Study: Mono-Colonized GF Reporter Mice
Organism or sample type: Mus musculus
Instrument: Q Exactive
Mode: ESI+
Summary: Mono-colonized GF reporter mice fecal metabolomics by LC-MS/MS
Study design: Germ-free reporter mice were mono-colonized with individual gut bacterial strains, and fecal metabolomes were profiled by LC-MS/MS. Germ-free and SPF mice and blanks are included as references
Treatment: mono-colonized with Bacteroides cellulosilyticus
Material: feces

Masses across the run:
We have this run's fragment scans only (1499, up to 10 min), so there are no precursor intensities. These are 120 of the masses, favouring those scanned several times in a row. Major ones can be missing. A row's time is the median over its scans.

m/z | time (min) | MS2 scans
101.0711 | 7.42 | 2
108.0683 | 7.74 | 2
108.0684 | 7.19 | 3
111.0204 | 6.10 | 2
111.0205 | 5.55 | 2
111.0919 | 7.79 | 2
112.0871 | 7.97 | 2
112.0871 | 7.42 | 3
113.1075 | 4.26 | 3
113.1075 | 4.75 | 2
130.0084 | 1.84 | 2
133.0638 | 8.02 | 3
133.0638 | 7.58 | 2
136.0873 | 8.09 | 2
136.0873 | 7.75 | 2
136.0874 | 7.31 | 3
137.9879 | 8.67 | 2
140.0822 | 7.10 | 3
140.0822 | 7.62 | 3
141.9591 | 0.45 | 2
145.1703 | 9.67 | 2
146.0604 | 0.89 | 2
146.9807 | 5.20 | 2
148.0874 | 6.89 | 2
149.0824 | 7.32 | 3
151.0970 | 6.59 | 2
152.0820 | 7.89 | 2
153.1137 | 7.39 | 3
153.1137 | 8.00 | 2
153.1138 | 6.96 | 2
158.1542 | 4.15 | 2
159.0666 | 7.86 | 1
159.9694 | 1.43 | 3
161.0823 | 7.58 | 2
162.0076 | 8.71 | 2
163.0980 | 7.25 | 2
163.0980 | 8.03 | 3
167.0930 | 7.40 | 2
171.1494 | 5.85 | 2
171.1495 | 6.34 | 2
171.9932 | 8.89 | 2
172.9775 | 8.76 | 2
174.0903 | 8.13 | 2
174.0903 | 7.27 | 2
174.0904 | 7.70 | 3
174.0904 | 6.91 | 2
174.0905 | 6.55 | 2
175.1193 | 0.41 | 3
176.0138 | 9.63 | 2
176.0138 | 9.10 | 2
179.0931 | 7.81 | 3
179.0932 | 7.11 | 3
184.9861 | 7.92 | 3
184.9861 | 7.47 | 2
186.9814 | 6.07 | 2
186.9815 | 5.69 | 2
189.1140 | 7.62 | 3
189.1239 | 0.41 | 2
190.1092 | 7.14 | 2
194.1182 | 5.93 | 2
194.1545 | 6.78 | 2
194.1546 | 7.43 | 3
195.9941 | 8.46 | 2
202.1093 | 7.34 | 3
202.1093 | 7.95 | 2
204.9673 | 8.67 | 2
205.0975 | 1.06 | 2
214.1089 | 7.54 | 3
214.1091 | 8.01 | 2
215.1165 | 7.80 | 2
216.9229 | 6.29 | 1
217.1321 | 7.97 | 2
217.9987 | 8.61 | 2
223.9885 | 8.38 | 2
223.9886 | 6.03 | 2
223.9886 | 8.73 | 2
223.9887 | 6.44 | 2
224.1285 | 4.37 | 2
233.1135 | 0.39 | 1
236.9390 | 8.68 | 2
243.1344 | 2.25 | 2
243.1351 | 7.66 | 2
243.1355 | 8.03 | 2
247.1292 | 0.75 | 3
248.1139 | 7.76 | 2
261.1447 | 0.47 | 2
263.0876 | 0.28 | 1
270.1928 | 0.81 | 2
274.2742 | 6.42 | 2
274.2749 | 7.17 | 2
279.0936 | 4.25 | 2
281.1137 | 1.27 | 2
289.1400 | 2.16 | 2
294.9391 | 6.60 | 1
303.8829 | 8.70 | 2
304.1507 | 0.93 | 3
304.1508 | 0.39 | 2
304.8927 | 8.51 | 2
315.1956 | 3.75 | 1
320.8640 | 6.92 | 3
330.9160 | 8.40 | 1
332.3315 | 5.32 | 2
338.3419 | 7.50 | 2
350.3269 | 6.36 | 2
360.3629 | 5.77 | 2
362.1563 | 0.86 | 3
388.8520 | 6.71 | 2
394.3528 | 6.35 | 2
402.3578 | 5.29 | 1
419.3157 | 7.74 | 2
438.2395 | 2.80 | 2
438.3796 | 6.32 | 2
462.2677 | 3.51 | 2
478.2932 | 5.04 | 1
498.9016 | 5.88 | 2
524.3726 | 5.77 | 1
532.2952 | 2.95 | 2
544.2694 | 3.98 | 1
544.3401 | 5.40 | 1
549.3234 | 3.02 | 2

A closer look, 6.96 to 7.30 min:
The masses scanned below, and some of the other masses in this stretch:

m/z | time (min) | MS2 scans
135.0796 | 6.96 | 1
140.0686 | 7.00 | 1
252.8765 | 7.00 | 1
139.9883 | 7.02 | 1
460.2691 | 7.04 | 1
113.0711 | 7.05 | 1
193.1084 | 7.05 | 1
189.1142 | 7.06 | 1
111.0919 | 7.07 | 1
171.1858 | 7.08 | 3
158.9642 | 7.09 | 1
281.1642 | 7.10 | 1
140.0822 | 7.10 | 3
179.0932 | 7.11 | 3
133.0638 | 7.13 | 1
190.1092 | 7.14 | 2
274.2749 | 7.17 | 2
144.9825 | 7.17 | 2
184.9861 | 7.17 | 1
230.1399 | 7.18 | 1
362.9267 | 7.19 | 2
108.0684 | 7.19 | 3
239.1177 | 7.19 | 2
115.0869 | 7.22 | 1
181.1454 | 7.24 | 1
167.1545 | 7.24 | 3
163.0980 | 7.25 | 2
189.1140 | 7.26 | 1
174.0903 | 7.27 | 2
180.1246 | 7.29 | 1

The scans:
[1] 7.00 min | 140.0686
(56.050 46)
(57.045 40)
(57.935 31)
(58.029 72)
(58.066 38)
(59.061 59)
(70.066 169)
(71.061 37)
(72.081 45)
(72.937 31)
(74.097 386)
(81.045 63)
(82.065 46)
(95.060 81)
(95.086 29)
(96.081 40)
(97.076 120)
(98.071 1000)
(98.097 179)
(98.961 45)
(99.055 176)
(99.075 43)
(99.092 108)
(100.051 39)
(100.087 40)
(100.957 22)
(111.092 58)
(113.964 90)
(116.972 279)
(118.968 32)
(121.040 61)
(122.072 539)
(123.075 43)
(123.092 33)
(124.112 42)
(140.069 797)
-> Small ions: 99.055 C4H7N2O+, 98.071 C4H8N3+, 95.060 C5H7N2+, 70.066 C4H8N+, 58.029 C2H4NO+. Possible markers: 70.066 (proline immonium).

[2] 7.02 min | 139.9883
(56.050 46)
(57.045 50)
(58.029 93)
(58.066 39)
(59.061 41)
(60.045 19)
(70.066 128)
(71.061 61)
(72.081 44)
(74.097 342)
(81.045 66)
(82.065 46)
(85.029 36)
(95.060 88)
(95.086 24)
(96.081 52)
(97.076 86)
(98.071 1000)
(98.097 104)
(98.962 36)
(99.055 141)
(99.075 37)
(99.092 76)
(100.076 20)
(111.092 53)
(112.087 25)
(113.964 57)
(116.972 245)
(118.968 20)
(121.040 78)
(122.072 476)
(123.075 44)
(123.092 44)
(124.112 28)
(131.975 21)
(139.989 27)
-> No confident match or formula.

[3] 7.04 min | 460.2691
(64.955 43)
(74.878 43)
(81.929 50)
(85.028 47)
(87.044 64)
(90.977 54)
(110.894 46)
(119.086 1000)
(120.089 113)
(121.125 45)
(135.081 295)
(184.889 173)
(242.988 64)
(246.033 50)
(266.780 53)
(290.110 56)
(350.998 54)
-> Ion formula probably C27H34N5O2+. This scan alone may not settle the call.

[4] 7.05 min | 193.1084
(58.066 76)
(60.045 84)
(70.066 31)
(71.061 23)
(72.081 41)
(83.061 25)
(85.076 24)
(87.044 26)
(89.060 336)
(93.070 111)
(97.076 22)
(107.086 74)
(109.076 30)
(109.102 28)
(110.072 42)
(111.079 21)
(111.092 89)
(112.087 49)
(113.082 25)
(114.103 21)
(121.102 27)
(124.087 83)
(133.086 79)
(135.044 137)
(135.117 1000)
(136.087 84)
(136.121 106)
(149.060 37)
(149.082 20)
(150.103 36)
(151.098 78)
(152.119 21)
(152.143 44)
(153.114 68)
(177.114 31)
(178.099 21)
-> Ion formula probably C9H13N4O+. This spectrum alone may not be enough to confirm it. Some main peaks are unassigned, so the spectrum may be mixed.

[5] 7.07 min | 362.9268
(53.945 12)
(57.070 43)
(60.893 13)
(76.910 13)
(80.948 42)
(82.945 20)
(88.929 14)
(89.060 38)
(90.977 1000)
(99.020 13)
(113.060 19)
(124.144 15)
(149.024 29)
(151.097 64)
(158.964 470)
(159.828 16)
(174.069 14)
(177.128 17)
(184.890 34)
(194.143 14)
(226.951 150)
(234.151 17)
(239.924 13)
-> Reads as salt cluster ion.

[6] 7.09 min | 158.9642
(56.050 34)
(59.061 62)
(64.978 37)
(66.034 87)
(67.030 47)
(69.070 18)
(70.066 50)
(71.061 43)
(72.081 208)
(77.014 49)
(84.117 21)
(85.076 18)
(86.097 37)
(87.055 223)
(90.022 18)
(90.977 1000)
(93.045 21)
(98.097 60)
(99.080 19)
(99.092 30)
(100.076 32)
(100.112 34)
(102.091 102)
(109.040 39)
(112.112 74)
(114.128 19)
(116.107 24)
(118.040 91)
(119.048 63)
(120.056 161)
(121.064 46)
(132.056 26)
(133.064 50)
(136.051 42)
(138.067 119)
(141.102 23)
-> No annotation.

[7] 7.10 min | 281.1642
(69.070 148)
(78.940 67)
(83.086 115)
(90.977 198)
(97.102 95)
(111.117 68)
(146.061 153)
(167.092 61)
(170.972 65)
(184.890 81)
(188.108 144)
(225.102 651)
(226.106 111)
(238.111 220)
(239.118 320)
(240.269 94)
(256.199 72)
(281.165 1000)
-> Reads as metal adduct ion.

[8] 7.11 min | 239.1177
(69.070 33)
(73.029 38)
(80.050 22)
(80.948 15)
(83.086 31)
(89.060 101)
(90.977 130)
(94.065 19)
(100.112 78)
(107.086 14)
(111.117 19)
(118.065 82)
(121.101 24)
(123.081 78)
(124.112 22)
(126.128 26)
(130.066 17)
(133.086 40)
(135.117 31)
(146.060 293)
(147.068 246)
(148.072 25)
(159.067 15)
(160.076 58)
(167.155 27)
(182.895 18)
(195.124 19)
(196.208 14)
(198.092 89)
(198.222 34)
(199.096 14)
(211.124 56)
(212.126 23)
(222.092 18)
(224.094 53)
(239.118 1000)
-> Composition C15H15N2O+; not identified further. This scan alone may not settle the call.

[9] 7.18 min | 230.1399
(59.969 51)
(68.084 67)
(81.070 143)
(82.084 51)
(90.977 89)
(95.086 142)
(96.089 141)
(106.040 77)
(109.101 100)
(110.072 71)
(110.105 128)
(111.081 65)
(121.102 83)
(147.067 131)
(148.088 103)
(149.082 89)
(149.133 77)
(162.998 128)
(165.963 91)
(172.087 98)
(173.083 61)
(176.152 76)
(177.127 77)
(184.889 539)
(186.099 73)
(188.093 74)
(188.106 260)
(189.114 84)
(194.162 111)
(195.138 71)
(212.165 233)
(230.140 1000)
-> Ion formula probably C12H16N5+. This spectrum alone may not be enough to confirm it.

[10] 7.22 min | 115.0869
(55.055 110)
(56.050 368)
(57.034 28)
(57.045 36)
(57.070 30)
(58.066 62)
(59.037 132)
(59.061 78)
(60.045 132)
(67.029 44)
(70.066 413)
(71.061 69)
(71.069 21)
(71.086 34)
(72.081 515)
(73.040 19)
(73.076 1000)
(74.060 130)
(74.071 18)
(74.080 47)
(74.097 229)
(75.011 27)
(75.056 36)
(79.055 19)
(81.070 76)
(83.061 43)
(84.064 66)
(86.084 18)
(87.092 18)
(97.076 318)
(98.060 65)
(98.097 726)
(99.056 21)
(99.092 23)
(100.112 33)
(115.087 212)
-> Ion C5H11N2O+, likely [M+H]+ of C5H10N2O; structure open.

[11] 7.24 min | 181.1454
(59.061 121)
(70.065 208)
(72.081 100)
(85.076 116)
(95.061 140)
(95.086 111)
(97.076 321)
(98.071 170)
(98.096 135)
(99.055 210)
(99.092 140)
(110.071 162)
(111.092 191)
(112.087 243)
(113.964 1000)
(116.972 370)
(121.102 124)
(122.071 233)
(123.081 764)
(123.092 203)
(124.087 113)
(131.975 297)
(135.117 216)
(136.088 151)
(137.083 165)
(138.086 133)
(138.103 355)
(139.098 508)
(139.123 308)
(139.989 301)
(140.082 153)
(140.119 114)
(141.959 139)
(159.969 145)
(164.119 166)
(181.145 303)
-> Ion formula probably C9H17N4+. This spectrum alone may not be enough to confirm it.

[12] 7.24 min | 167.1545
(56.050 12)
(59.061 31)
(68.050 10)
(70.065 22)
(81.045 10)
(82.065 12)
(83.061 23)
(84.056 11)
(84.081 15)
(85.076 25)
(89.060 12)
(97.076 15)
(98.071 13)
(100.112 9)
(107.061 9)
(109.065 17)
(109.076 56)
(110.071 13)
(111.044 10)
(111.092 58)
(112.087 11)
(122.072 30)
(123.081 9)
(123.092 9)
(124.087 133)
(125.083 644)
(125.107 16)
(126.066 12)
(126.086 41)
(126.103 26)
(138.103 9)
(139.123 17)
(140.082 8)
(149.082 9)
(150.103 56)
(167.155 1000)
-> Ion formula probably C10H19N2+. This spectrum alone may not be enough to confirm it.

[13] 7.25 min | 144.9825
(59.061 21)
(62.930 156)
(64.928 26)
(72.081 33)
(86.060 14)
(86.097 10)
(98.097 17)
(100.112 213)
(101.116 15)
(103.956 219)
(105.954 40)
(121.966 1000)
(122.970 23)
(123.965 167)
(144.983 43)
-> Reads as inorganic or metal-containing ion.

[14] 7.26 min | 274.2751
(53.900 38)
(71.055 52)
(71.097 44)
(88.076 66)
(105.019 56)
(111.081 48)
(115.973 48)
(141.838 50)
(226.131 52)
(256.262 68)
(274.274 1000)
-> Composition C16H36NO2+; not identified further. This scan alone may not settle the call.

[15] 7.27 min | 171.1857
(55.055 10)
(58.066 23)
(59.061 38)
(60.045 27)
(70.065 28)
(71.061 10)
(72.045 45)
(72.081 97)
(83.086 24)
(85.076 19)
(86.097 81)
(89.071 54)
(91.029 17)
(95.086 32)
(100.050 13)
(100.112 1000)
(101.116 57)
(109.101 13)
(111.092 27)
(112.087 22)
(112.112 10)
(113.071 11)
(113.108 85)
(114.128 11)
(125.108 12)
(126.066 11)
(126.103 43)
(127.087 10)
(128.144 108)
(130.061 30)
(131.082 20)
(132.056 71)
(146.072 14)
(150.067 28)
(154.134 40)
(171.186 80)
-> Ion C10H23N2+, likely [M+H]+ of C10H22N2; structure open.

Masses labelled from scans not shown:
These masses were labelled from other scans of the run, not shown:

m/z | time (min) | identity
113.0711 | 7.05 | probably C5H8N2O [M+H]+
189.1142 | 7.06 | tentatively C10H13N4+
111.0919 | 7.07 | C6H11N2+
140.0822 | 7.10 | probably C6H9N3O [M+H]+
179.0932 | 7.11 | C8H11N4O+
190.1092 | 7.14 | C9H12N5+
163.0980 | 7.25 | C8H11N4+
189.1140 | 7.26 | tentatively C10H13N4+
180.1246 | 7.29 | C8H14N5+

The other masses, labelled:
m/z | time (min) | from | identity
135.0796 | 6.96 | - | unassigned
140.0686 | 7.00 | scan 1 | unassigned
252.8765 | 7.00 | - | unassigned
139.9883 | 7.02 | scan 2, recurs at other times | unassigned (perhaps background, or a peak's tail)
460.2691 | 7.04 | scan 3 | tentatively C27H34N5O2+
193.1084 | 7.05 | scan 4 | tentatively C9H13N4O+ (the spectrum may be mixed)
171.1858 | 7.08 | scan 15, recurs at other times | probably C10H22N2 [M+H]+ (perhaps background, or a peak's tail)
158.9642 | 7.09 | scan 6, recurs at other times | unassigned (perhaps background, or a peak's tail)
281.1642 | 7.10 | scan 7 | probably a metal adduct ion
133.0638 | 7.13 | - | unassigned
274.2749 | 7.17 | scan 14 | probably C16H36NO2+
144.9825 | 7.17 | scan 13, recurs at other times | probably an inorganic or metal-containing ion (perhaps background, or a peak's tail)
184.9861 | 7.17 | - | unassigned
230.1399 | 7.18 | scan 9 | tentatively C12H16N5+
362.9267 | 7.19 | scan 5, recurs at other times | probably a salt cluster ion (perhaps background, or a peak's tail)
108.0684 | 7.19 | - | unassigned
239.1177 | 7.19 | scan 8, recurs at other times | probably C15H15N2O+ (perhaps background, or a peak's tail)
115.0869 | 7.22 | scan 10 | probably C5H10N2O [M+H]+
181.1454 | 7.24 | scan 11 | tentatively C9H17N4+
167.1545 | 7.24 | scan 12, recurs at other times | tentatively C10H19N2+ (perhaps background, or a peak's tail)
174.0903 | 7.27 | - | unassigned